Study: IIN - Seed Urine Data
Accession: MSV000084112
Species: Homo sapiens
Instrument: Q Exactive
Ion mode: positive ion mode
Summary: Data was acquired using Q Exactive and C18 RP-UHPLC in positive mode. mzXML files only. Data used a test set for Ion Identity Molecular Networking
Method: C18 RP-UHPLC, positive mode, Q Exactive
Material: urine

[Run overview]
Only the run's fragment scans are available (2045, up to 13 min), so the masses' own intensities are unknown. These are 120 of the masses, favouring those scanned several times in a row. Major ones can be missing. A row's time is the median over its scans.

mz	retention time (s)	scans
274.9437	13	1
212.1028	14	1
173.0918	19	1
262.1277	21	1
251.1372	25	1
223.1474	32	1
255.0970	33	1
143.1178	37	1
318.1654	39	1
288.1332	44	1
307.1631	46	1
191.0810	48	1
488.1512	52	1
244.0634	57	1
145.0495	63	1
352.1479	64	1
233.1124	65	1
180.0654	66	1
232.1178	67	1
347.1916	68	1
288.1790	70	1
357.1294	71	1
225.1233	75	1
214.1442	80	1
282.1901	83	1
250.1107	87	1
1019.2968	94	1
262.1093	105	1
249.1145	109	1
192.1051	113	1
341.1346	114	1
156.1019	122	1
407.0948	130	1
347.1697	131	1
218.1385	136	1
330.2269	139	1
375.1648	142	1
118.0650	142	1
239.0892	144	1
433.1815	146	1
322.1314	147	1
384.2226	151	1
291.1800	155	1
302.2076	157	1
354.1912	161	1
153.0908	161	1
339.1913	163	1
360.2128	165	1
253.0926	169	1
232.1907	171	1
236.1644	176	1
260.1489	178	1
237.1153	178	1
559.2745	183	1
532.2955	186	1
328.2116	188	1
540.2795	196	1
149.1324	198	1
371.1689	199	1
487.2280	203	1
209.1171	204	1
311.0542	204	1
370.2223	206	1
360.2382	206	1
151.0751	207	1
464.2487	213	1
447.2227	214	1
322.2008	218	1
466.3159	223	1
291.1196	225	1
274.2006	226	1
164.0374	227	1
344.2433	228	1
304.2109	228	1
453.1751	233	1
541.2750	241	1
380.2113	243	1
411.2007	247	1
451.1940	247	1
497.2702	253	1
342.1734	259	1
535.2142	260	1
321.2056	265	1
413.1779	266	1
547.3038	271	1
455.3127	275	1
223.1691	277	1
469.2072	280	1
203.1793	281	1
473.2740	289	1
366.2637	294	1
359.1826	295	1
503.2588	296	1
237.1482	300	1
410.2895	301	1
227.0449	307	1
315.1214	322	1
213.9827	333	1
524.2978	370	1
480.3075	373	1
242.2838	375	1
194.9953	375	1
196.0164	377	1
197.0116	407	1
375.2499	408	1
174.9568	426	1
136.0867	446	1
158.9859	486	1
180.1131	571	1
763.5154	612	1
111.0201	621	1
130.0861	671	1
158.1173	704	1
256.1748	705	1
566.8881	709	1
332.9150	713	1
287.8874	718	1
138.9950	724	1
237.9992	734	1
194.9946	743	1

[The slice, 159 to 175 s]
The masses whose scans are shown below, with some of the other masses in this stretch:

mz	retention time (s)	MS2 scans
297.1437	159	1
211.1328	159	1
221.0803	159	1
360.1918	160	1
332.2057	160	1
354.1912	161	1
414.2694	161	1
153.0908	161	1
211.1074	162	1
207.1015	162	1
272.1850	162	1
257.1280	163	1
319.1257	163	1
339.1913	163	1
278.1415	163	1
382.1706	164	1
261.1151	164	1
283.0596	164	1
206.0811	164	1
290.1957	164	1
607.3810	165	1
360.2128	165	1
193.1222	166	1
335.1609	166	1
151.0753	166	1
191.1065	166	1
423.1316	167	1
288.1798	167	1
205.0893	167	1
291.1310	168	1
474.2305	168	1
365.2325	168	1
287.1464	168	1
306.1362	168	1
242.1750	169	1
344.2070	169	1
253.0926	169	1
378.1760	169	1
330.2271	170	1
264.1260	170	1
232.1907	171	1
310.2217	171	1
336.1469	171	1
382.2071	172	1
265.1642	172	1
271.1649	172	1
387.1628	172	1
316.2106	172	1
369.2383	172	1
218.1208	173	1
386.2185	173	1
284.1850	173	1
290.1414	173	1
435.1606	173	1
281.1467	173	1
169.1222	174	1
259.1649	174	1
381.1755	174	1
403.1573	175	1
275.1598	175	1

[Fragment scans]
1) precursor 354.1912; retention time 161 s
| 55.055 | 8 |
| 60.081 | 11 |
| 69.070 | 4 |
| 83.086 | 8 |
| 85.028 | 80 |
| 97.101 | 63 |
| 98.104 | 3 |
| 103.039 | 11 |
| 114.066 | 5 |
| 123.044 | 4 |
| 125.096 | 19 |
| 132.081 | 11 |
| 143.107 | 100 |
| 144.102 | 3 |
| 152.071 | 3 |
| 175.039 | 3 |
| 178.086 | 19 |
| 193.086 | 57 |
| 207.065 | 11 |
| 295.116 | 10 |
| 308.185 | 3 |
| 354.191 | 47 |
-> Best ion formula, uncertain: C18H28NO6+.
Annotated peaks:
55.055: C4H7+
60.081: C3H10N+
83.086: C6H11+
85.028: C4H5O2+
97.101: C7H13+
103.039: C4H7O3+
125.096: C8H13O+
132.081: C9H10N+
143.107: C8H15O2+
178.086: C10H12NO2+ (loss of C8H16O4)
193.086: C11H13O3+ (loss of C7H15NO3)
207.065: C11H11O4+ (loss of C7H17NO2)
354.191: precursor

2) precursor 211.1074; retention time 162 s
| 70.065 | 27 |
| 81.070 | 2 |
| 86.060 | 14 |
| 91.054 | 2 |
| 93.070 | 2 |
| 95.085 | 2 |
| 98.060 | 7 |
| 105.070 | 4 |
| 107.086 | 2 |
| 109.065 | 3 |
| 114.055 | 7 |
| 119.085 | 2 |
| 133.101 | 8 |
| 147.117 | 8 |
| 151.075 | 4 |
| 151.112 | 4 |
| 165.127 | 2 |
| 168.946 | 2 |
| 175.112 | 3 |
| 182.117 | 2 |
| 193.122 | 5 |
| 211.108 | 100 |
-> Ion C10H15N2O3+, likely [M+H]+ of C10H14N2O3; structure open.
Annotated peaks:
70.065: C4H8N+ (loss of C6H7NO3)
81.070: C6H9+ (loss of C4H6N2O3)
86.060: C4H8NO+ (loss of C6H7NO2)
91.054: C7H7+ (loss of C3H8N2O3)
93.070: C7H9+ (loss of C3H6N2O3)
95.085: C7H11+ (loss of C3H4N2O3)
98.060: C5H8NO+ (loss of C5H7NO2)
105.070: C8H9+ (loss of C2H6N2O3)
107.086: C8H11+ (loss of C2H4N2O3)
109.065: C7H9O+ (loss of C3H6N2O2)
114.055: C5H8NO2+ (loss of C5H7NO)
119.085: C9H11+ (loss of CH4N2O3)
151.075: C9H11O2+ (loss of CH4N2O)
211.108: precursor
Possible structures for C10H14N2O3 [M+H]+ (probability):
Cyclic-Pro-hyp, O=C1C2CC(O)CN2C(=O)C2CCCN12: 0.43
something else: 0.57

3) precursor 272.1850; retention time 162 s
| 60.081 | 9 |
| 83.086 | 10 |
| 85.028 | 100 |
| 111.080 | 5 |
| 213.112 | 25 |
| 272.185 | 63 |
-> Level 3: CAR 7:1 | C14H25NO4 | [M+H]+.
Annotated peaks:
60.081: C3H10N+
83.086: C6H11+ (loss of C8H15NO4)
85.028: C4H5O2+ (loss of C10H21NO2)
111.080: C7H11O+ (loss of C7H15NO3)
213.112: C11H17O4+ (loss of C3H9N)
272.185: precursor

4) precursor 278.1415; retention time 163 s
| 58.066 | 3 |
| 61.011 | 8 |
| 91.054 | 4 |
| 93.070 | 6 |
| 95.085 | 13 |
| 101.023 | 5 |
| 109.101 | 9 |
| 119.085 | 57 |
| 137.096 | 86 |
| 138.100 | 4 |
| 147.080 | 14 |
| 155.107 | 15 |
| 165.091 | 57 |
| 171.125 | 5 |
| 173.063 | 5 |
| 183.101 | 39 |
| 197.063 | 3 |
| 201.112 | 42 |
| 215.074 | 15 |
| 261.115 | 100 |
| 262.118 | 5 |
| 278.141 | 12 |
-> Ion formula C12H24NO4S+; adduct and structure open.
Annotated peaks:
61.011: C2H5S+
91.054: C7H7+
93.070: C7H9+
95.085: C7H11+ (loss of C5H13NO4S)
101.023: C4H5O3+ (loss of C8H19NOS)
109.101: C8H13+ (loss of C4H11NO4S)
119.085: C9H11+
137.096: C9H13O+
147.080: C10H11O+
155.107: C9H15O2+ (loss of C3H9NO2S)
165.091: C10H13O2+
173.063: C8H13O2S+ (loss of C4H11NO2)
183.101: C10H15O3+
201.112: C10H17O4+ (loss of C2H7NS)
215.074: C10H15O3S+
261.115: C12H21O4S+ (loss of NH3)
278.141: precursor

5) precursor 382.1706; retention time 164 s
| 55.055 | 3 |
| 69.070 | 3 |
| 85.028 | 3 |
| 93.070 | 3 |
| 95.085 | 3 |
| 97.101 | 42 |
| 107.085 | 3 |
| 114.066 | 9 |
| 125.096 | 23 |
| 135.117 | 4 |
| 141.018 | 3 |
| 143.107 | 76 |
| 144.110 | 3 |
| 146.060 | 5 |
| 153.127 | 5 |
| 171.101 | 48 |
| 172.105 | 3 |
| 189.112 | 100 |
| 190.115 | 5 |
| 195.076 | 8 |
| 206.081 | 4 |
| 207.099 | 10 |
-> Ion C15H28NO10+, likely [M+NH4]+ of C15H24O10; structure open.
Annotated peaks:
97.101: C7H13+
125.096: C8H13O+
135.117: C10H15+
143.107: C8H15O2+
153.127: C10H17O+
171.101: C9H15O3+
189.112: C9H17O4+ (loss of C6H11NO6)

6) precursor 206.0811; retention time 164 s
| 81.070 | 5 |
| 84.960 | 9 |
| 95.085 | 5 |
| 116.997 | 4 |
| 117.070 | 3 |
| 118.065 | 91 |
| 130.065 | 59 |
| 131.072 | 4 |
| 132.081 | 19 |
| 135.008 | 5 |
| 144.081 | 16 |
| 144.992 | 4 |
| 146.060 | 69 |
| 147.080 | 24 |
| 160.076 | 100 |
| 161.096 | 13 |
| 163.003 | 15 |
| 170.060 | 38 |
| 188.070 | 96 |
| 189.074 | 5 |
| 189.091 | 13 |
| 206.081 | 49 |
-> Neutral formula C11H11NO3 ([M+H]+); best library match Indolelactic acid, SMILES O=C(O)C(O)Cc1c[nH]c2ccccc12.
Annotated peaks:
117.070: C9H9+ (loss of C2H3NO3)
118.065: C8H8N+ (*c1c[nH]c2ccccc12)
130.065: C9H8N+ indolylmethyl (quinolinium)
132.081: C9H10N+ (*Cc1c[nH]c2ccccc12)
144.081: C10H10N+ (loss of CH2O3)
146.060: C9H8NO+ (loss of C2H4O2)
160.076: C10H10NO+ (loss of CH2O2)
170.060: C11H8NO+ (loss of 2 H2O)
188.070: C11H10NO2+ (loss of H2O)
206.081: precursor

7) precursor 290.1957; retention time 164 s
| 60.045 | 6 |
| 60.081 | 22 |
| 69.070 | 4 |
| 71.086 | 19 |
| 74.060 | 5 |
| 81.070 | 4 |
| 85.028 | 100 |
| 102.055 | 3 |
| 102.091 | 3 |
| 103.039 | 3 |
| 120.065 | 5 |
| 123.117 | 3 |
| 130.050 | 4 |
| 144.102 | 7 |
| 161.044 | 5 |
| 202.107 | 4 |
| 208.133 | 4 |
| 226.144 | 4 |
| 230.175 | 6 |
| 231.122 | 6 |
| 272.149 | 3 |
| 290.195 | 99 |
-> acylcarnitine; CAR 7:0;O; C14H27NO5; [M+H]+.
Annotated peaks:
60.045: C2H6NO+
60.081: C3H10N+
71.086: C5H11+
74.060: C3H8NO+
85.028: C4H5O2+
120.065: C4H10NO3+ (loss of C10H18O2)
144.102: C7H14NO2+ (loss of C7H14O3)
161.044: C6H9O5+ (loss of C8H19N)
208.133: C12H18NO2+
226.144: C12H20NO3+
230.175: C12H24NO3+ (loss of C2H4O2)
231.122: C11H19O5+ (loss of C3H9N)
290.195: precursor

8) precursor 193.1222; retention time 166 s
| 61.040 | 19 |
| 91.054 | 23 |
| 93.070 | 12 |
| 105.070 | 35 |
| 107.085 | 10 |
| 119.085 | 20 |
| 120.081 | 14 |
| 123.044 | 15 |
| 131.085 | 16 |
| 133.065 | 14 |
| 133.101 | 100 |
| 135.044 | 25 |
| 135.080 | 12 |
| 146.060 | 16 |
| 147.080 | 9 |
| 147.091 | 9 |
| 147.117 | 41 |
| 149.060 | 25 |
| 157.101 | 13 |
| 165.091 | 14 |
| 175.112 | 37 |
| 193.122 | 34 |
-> Precursor ion composition C12H17O2+; no structure assigned.
Annotated peaks:
91.054: C7H7+ (loss of C5H10O2)
93.070: C7H9+ (loss of C5H8O2)
105.070: C8H9+ (loss of C4H8O2)
107.085: C8H11+ (loss of C4H6O2)
119.085: C9H11+ (loss of C3H6O2)
123.044: C7H7O2+ (loss of C5H10)
131.085: C10H11+ (loss of C2H6O2)
133.065: C9H9O+ (loss of C3H8O)
133.101: C10H13+ (loss of C2H4O2)
135.044: C8H7O2+ (loss of C4H10)
135.080: C9H11O+ (loss of C3H6O)
147.080: C10H11O+ (loss of C2H6O)
147.117: C11H15+ (loss of CH2O2)
149.060: C9H9O2+ (loss of C3H8)
157.101: C12H13+ (loss of 2 H2O)
165.091: C10H13O2+ (loss of C2H4)
175.112: C12H15O+ (loss of H2O)
193.122: precursor

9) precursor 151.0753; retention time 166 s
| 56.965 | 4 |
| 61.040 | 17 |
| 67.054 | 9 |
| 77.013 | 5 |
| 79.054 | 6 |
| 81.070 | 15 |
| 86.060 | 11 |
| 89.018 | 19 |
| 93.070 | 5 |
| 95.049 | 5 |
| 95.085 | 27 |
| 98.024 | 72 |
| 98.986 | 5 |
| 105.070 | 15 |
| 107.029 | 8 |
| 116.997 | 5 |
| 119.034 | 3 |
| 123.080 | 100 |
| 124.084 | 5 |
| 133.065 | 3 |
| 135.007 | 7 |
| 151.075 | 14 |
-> Ion formula C9H11O2+; adduct and structure open.
Annotated peaks:
67.054: C5H7+ (loss of C4H4O2)
79.054: C6H7+ (loss of C3H4O2)
81.070: C6H9+ (loss of C3H2O2)
93.070: C7H9+ (loss of C2H2O2)
95.049: C6H7O+ (loss of C3H4O)
95.085: C7H11+ (loss of C2O2)
105.070: C8H9+ (loss of CH2O2)
123.080: C8H11O+ (loss of CO)
151.075: precursor

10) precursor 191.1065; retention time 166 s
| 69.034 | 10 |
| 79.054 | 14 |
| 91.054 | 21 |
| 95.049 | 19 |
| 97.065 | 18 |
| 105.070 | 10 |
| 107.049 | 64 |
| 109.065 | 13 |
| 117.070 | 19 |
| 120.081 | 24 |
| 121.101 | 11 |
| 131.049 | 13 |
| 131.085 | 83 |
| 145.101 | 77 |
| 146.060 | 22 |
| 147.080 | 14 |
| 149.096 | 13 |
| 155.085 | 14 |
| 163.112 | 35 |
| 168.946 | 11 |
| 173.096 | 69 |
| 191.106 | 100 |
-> Formula only (level 4): ion C12H15O2+; adduct uncertain.
Annotated peaks:
69.034: C4H5O+ (loss of C8H10O)
79.054: C6H7+ (loss of C6H8O2)
91.054: C7H7+ (loss of C5H8O2)
95.049: C6H7O+ (loss of C6H8O)
97.065: C6H9O+ (loss of C6H6O)
105.070: C8H9+ (loss of C4H6O2)
107.049: C7H7O+ (loss of C5H8O)
109.065: C7H9O+ (loss of C5H6O)
117.070: C9H9+ (loss of C3H6O2)
121.101: C9H13+ (loss of C3H2O2)
131.049: C9H7O+ (loss of C3H8O)
131.085: C10H11+ (loss of C2H4O2)
145.101: C11H13+ (loss of CH2O2)
147.080: C10H11O+ (loss of C2H4O)
149.096: C10H13O+ (loss of C2H2O)
155.085: C12H11+ (loss of 2 H2O)
163.112: C11H15O+ (loss of CO)
173.096: C12H13O+ (loss of H2O)
191.106: precursor

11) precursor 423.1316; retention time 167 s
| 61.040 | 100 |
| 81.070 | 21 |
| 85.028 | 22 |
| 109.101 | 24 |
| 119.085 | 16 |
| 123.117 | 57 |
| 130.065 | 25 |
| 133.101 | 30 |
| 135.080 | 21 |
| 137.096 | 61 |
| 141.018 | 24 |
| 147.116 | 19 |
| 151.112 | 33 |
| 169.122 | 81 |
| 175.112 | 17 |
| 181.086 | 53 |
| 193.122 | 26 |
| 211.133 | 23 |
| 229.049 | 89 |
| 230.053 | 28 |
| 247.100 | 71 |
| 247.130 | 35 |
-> Best ion formula, uncertain: C20H24ClN2O6+.
Annotated peaks:
81.070: C6H9+
85.028: C4H5O2+
109.101: C8H13+
119.085: C9H11+
123.117: C9H15+
130.065: C9H8N+
133.101: C10H13+
135.080: C9H11O+
137.096: C9H13O+
141.018: C6H5O4+
147.116: C11H15+
151.112: C10H15O+
169.122: C10H17O2+
175.112: C12H15O+
181.086: C10H13O3+
193.122: C12H17O2+
211.133: C12H19O3+
229.049: C13H9O4+ (loss of C7H15ClN2O2)
247.100: C14H16ClN2+ (loss of C6H8O6)

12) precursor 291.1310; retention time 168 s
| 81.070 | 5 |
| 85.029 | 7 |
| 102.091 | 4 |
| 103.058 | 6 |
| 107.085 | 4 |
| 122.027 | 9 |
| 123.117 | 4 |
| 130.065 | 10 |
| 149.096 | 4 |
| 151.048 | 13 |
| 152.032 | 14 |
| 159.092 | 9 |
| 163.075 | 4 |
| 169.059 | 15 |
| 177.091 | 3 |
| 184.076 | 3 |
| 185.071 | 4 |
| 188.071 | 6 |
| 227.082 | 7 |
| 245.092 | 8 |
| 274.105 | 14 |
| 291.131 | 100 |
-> Ion C13H20N2NaO4+, likely [M+Na]+ of C13H20N2O4; structure open.
Annotated peaks:
81.070: C6H9+
85.029: C4H5O2+
102.091: C5H12NO+ (loss of C8H8NNaO3)
107.085: C8H11+ (loss of C5H9N2NaO4)
123.117: C9H15+ (loss of C4H5N2NaO4)
130.065: C9H8N+
149.096: C10H13O+ (loss of C3H7N2NaO3)
151.048: C5H8N2NaO2+ (loss of C8H12O2)
152.032: C5H7NNaO3+ (loss of C8H13NO)
159.092: C10H11N2+
163.075: C10H11O2+ (loss of C3H9N2NaO2)
169.059: C5H10N2NaO3+ (loss of C8H10O)
177.091: C11H13O2+ (loss of C2H7N2NaO2)
184.076: C12H10NO+
185.071: C11H9N2O+
188.071: C11H10NO2+
274.105: C13H17NNaO4+ (loss of NH3)
291.131: precursor

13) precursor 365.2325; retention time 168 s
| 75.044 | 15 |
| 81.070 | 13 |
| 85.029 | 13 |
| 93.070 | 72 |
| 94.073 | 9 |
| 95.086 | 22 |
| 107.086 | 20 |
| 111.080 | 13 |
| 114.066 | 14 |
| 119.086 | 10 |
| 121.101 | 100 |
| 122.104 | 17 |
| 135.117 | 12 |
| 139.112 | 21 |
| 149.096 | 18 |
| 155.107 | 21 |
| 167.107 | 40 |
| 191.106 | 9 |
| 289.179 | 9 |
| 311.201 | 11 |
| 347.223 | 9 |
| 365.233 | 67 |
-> Ion formula C21H33O5+; adduct and structure open.
Annotated peaks:
75.044: C3H7O2+
81.070: C6H9+
85.029: C4H5O2+
93.070: C7H9+
95.086: C7H11+
107.086: C8H11+
111.080: C7H11O+
119.086: C9H11+
121.101: C9H13+
135.117: C10H15+
139.112: C9H15O+
149.096: C10H13O+
155.107: C9H15O2+
167.107: C10H15O2+ (loss of C11H18O3)
191.106: C12H15O2+ (loss of C9H18O3)
289.179: C18H25O3+ (loss of C3H8O2)
311.201: C21H27O2+ (loss of 3 H2O)
347.223: C21H31O4+ (loss of H2O)
365.233: precursor

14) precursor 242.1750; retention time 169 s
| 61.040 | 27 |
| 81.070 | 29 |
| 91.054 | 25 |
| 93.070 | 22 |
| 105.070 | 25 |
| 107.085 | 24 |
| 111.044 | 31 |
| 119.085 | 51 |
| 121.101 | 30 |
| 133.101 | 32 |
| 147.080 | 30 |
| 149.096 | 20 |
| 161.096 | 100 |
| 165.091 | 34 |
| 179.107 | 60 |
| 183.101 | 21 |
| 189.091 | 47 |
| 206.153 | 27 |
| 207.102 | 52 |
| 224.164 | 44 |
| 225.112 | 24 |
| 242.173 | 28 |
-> Ion formula C13H24NO3+; adduct and structure open.
Annotated peaks:
81.070: C6H9+ (loss of C7H15NO3)
91.054: C7H7+
93.070: C7H9+ (loss of C6H15NO3)
105.070: C8H9+
107.085: C8H11+ (loss of C5H13NO3)
111.044: C6H7O2+ (loss of C7H17NO)
119.085: C9H11+
121.101: C9H13+ (loss of C4H11NO3)
133.101: C10H13+
147.080: C10H11O+
149.096: C10H13O+
161.096: C11H13O+
165.091: C10H13O2+
179.107: C11H15O2+
183.101: C10H15O3+ (loss of C3H9N)
206.153: C13H20NO+ (loss of 2 H2O)
224.164: C13H22NO2+ (loss of H2O)
242.173: precursor

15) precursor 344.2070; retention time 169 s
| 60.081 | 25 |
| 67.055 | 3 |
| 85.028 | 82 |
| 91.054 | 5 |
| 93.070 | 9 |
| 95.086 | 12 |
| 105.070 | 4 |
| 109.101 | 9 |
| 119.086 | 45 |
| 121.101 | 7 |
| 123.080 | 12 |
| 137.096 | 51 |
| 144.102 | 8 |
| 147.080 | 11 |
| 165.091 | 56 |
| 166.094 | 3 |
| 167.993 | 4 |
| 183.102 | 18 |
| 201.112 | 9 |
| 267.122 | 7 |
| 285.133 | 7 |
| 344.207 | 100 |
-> acylcarnitine; CAR 10:2;O2; C17H29NO6; [M+H]+.
Annotated peaks:
60.081: C3H10N+
85.028: C4H5O2+
91.054: C7H7+
93.070: C7H9+
95.086: C7H11+
105.070: C8H9+
109.101: C8H13+
119.086: C9H11+
121.101: C9H13+
123.080: C8H11O+
137.096: C9H13O+
144.102: C7H14NO2+
147.080: C10H11O+
165.091: C10H13O2+ (loss of C7H17NO4)
183.102: C10H15O3+ (loss of C7H15NO3)
201.112: C10H17O4+ (loss of C7H13NO2)
267.122: C14H19O5+
285.133: C14H21O6+ (loss of C3H9N)
344.207: precursor

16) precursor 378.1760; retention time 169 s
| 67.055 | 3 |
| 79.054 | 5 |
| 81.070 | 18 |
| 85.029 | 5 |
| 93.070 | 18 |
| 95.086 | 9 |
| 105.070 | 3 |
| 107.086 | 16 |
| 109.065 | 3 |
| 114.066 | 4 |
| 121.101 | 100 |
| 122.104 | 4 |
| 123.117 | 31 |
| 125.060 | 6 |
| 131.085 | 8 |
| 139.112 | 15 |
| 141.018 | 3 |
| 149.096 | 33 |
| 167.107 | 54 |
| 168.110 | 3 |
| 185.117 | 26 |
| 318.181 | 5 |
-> Level 3: related to the [M+NH4]+ ion of [(2S,3R,4S,5S,6R)-3,4,5-trihydroxy-6-(hydroxymethyl)oxan-2-yl] (2E,6E)-8-hydroxy-2,6-dimethylocta-2,6-dienoate, CC(=CCO)CCC=C(C)C(=O)OC1OC(CO)C(O)C(O)C1O, with +O -H2 (+13.9793 Da). Ion C16H28NO9+, neutral C16H24O9. The scaffold is a hypothesis.
Annotated peaks:
67.055: C5H7+
79.054: C6H7+
81.070: C6H9+
85.029: C4H5O2+
93.070: C7H9+
95.086: C7H11+
105.070: C8H9+
107.086: C8H11+
109.065: C7H9O+
121.101: C9H13+
123.117: C9H15+
125.060: C7H9O2+
131.085: C10H11+
139.112: C9H15O+
141.018: C6H5O4+
149.096: C10H13O+
167.107: C10H15O2+
185.117: C10H17O3+ (loss of C6H11NO6)

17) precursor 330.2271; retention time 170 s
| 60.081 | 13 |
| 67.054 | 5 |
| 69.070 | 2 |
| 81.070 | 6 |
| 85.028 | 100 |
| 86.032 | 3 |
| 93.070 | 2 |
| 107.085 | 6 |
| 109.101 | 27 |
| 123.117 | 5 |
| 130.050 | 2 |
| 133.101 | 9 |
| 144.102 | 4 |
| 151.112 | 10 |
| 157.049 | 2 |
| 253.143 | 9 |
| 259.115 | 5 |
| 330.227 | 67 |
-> Fragments are those of a acylcarnitine. Mass fits CAR 10:1;O, C17H31NO5, as [M+H]+.
Annotated peaks:
60.081: C3H10N+
67.054: C5H7+
81.070: C6H9+
85.028: C4H5O2+
107.085: C8H11+
109.101: C8H13+
123.117: C9H15+
133.101: C10H13+
151.112: C10H15O+ (loss of C7H17NO4)
253.143: C14H21O4+
330.227: precursor

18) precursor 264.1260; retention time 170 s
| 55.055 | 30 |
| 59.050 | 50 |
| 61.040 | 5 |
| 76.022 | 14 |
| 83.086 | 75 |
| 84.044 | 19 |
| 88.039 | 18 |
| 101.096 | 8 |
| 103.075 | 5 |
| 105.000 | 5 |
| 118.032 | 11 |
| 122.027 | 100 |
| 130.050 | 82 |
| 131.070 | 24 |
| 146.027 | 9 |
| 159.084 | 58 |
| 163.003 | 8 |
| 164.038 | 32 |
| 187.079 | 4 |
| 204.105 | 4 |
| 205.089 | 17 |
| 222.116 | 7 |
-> Ion C11H22NO4S+, likely [M+H]+ of C11H21NO4S; structure open.
Annotated peaks:
55.055: C4H7+
59.050: C3H7O+
76.022: C2H6NS+ (loss of C9H16O4)
83.086: C6H11+ (loss of C5H11NO4S)
84.044: C4H6NO+ (loss of C7H16O3S)
88.039: C3H6NO2+ (loss of C8H16O2S)
101.096: C6H13O+ (loss of C5H9NO3S)
103.075: C5H11O2+ (loss of C6H11NO2S)
105.000: C3H5O2S+ (loss of C8H17NO2)
118.032: C4H8NOS+ (loss of C7H14O3)
122.027: C3H8NO2S+ (loss of C8H14O2)
130.050: C5H8NO3+ (loss of C6H14OS)
131.070: C6H11O3+ (loss of C5H11NOS)
146.027: C5H8NO2S+ (loss of C6H14O2)
159.084: C8H15OS+ (loss of C3H7NO3)
164.038: C5H10NO3S+ (loss of C6H12O)
205.089: C9H17O3S+ (loss of C2H5NO)
222.116: C9H20NO3S+ (loss of C2H2O)

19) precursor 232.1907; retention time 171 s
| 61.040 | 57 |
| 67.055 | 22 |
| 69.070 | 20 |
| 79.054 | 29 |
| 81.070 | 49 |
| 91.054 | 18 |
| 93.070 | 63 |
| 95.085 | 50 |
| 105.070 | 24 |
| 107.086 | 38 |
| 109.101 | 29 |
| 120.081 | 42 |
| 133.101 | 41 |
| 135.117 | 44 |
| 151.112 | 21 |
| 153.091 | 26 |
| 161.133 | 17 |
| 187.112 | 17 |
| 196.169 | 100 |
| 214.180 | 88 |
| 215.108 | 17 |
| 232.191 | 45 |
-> Ion formula C12H26NO3+; adduct and structure open.
Annotated peaks:
67.055: C5H7+
69.070: C5H9+ (loss of C7H17NO3)
79.054: C6H7+
81.070: C6H9+
91.054: C7H7+
93.070: C7H9+
95.085: C7H11+
105.070: C8H9+
107.086: C8H11+
109.101: C8H13+
133.101: C10H13+
135.117: C10H15+
151.112: C10H15O+
161.133: C12H17+
196.169: C12H22NO+ (loss of 2 H2O)
214.180: C12H24NO2+ (loss of H2O)
232.191: precursor

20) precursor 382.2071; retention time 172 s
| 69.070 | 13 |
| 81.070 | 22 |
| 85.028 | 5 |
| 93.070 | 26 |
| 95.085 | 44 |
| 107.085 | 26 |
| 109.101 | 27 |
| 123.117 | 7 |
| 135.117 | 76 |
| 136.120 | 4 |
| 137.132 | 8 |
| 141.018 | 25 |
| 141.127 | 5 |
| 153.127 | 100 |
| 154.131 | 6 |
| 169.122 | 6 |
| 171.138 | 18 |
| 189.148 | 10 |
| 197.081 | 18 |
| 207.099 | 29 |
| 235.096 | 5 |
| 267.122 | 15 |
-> Ion C16H32NO9+, likely [M+NH4]+ of C16H28O9; structure open.
Annotated peaks:
69.070: C5H9+
81.070: C6H9+
85.028: C4H5O2+
93.070: C7H9+
95.085: C7H11+
107.085: C8H11+
109.101: C8H13+
123.117: C9H15+
135.117: C10H15+
137.132: C10H17+
141.018: C6H5O4+
141.127: C9H17O+
153.127: C10H17O+
169.122: C10H17O2+
171.138: C10H19O2+
189.148: C10H21O3+ (loss of C6H11NO6)
197.081: C10H13O4+
235.096: C13H15O4+
267.122: C14H19O5+

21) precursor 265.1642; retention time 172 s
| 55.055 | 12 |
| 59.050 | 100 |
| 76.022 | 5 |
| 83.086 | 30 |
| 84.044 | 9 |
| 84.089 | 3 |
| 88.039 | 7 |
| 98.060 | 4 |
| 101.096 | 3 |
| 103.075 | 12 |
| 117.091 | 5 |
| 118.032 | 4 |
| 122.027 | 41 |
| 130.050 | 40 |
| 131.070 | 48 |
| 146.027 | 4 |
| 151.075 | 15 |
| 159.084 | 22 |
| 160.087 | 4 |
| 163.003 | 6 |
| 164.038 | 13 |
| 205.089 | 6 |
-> Ion C12H25O6+, likely [M+H]+ of C12H24O6; structure open.
Annotated peaks:
55.055: C4H7+
59.050: C3H7O+
83.086: C6H11+ (loss of C6H14O6)
103.075: C5H11O2+ (loss of C7H14O4)
117.091: C6H13O2+ (loss of C6H12O4)
131.070: C6H11O3+ (loss of C6H14O3)
151.075: C9H11O2+
Possible structures for C12H24O6 [M+H]+ (probability):
2-[2-(2-hydroxypropoxy)propoxy]propyl 2-hydroxypropanoate, CC(O)COC(C)COC(C)COC(=O)C(C)O: 0.09
CC(O)COC(C)COC(C)COC(C)C(=O)O (in silico): 0.09
something else: 0.82

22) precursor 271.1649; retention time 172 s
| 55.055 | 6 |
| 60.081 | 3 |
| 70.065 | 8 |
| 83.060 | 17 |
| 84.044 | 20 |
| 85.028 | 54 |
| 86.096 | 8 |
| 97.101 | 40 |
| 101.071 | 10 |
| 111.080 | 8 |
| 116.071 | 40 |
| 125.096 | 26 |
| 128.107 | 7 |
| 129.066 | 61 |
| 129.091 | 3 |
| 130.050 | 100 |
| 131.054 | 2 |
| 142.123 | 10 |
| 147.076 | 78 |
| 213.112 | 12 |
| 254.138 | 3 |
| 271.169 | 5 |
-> Ion formula C13H23N2O4+; adduct and structure open.
Annotated peaks:
55.055: C4H7+
70.065: C4H8N+
83.060: C4H7N2+ (loss of C9H16O4)
84.044: C4H6NO+ (loss of C9H17NO3)
85.028: C4H5O2+ (loss of C9H18N2O2)
86.096: C5H12N+ (loss of C8H11NO4)
97.101: C7H13+ (loss of C6H10N2O4)
101.071: C4H9N2O+ (loss of C9H14O3)
111.080: C7H11O+ (loss of C6H12N2O3)
116.071: C5H10NO2+ (loss of C8H13NO2)
125.096: C8H13O+ (loss of C5H10N2O3)
128.107: C7H14NO+ (loss of C6H9NO3)
129.066: C5H9N2O2+ (loss of C8H14O2)
130.050: C5H8NO3+ (loss of C8H15NO)
142.123: C8H16NO+ (loss of C5H7NO3)
147.076: C5H11N2O3+ (loss of C8H12O)
213.112: C11H17O4+ (loss of C2H6N2)

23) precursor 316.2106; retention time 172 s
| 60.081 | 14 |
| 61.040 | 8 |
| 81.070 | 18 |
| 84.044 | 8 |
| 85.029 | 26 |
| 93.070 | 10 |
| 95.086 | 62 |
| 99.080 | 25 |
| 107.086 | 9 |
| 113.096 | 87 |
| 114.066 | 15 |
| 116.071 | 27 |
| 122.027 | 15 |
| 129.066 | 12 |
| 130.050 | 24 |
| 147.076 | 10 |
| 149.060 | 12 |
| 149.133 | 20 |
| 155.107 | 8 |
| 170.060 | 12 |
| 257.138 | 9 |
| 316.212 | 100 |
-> Ion C16H30NO5+, likely [M+H]+ of C16H29NO5; structure open. A better scan would help confirm this.
Annotated peaks:
60.081: C3H10N+
81.070: C6H9+
84.044: C4H6NO+
85.029: C4H5O2+
93.070: C7H9+
95.086: C7H11+
99.080: C6H11O+
107.086: C8H11+
113.096: C7H13O+
116.071: C5H10NO2+
130.050: C5H8NO3+ (loss of C11H22O2)
149.060: C9H9O2+
149.133: C11H17+ (loss of C5H13NO5)
155.107: C9H15O2+ (loss of C7H15NO3)
257.138: C13H21O5+ (loss of C3H9N)
316.212: precursor

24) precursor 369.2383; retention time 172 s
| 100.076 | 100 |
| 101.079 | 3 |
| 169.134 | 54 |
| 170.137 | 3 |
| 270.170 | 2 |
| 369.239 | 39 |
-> Best ion formula, uncertain: C19H33N2O5+.
Annotated peaks:
100.076: C5H10NO+
169.134: C9H17N2O+
369.239: precursor

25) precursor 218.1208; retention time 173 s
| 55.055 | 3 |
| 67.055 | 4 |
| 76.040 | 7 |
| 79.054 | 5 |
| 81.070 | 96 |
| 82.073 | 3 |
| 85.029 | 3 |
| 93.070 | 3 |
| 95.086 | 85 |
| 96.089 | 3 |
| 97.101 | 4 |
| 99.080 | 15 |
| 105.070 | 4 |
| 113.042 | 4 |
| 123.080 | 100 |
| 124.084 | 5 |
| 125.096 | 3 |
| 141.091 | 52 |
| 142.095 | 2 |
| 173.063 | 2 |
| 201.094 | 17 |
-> Best ion formula, uncertain: C10H20NO2S+.
Annotated peaks:
76.040: C2H6NO2+ (loss of C8H14S)
79.054: C6H7+
81.070: C6H9+ (loss of C4H11NO2S)
95.086: C7H11+ (loss of C3H9NO2S)
99.080: C6H11O+ (loss of C4H9NOS)
105.070: C8H9+
123.080: C8H11O+
141.091: C8H13O2+ (loss of C2H7NS)
201.094: C10H17O2S+ (loss of NH3)

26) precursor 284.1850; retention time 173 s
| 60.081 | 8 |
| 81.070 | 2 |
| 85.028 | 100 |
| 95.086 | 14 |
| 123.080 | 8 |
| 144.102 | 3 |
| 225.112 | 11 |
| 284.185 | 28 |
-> CAR 8:2, C15H25NO4, [M+H]+; acylcarnitine by its class-specific fragments.
Annotated peaks:
60.081: C3H10N+
85.028: C4H5O2+ (loss of C11H21NO2)
95.086: C7H11+ (loss of C8H15NO4)
123.080: C8H11O+ (loss of C7H15NO3)
225.112: C12H17O4+ (loss of C3H9N)
284.185: precursor

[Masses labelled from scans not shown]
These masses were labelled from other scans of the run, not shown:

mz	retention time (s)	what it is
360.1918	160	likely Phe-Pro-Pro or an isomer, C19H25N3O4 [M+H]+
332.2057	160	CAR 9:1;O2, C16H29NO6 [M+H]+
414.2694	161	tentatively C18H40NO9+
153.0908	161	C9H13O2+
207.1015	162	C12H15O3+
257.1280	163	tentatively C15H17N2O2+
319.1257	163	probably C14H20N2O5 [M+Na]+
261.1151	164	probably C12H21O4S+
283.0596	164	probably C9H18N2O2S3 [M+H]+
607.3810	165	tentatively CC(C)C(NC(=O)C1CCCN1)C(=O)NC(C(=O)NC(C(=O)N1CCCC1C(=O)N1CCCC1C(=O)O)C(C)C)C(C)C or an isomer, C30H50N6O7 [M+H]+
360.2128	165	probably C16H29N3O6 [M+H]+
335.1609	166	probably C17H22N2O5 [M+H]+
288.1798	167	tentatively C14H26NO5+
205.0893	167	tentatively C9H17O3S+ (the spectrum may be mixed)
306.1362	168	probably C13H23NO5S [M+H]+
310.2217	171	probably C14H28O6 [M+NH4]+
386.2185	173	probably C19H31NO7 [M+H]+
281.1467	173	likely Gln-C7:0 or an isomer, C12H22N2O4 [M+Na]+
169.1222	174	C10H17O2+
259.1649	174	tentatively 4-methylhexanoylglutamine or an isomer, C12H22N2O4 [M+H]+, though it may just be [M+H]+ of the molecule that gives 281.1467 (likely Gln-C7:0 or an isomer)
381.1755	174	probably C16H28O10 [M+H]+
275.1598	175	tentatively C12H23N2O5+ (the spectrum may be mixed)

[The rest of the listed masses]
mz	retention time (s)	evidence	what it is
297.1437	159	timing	probably [M+H]+ of the molecule that gives 319.1257 (C14H20N2O5)
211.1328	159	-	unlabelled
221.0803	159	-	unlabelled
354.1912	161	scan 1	tentatively C18H28NO6+
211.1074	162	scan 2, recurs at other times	probably C10H14N2O3 [M+H]+ (perhaps background, or a peak's tail)
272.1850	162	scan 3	CAR 7:1, C14H25NO4 [M+H]+
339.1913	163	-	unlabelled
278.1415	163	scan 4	C12H24NO4S+
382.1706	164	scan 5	probably C15H24O10 [M+NH4]+
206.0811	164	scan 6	putatively Indolelactic acid, C11H11NO3 [M+H]+
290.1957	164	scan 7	CAR 7:0;O, C14H27NO5 [M+H]+
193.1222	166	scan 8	C12H17O2+
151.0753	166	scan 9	C9H11O2+
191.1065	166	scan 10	C12H15O2+
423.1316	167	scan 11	tentatively C20H24ClN2O6+
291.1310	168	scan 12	probably C13H20N2O4 [M+Na]+
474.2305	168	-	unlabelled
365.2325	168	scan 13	C21H33O5+
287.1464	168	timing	probably [M+Na]+ of the molecule that gives 265.1642 (C12H24O6)
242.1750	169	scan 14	C13H24NO3+
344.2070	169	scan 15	CAR 10:2;O2, C17H29NO6 [M+H]+
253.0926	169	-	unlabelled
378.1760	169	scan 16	probably C16H24O9 [M+NH4]+
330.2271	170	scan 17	CAR 10:1;O, C17H31NO5 [M+H]+
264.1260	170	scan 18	probably C11H21NO4S [M+H]+
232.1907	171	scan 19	C12H26NO3+
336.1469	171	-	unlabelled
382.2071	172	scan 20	probably C16H28O9 [M+NH4]+
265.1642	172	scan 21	probably C12H24O6 [M+H]+
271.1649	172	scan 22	C13H23N2O4+
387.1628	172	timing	probably [M+Na]+ of the molecule that gives 382.2071 (C16H28O9)
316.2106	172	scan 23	probably C16H29NO5 [M+H]+
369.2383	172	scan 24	tentatively C19H33N2O5+
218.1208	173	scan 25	tentatively C10H20NO2S+
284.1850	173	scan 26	CAR 8:2, C15H25NO4 [M+H]+
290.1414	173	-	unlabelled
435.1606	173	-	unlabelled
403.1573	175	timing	probably [M+Na]+ of the molecule that gives 381.1755 (C16H28O10)

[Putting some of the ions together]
- At 163 s, 2 masses probably come from one molecule, C14H20N2O5: 319.1257 [M+Na]+ and 297.1437 [M+H]+.
- At 172 s, 2 masses probably come from one molecule, C16H28O9: 382.2071 [M+NH4]+ and 387.1628 [M+Na]+.
- At 172 s, 2 masses probably come from one molecule, C12H24O6: 265.1642 [M+H]+ and 287.1464 [M+Na]+.
- At 174 s, 2 masses probably come from one molecule, C16H28O10: 381.1755 [M+H]+ and 403.1573 [M+Na]+.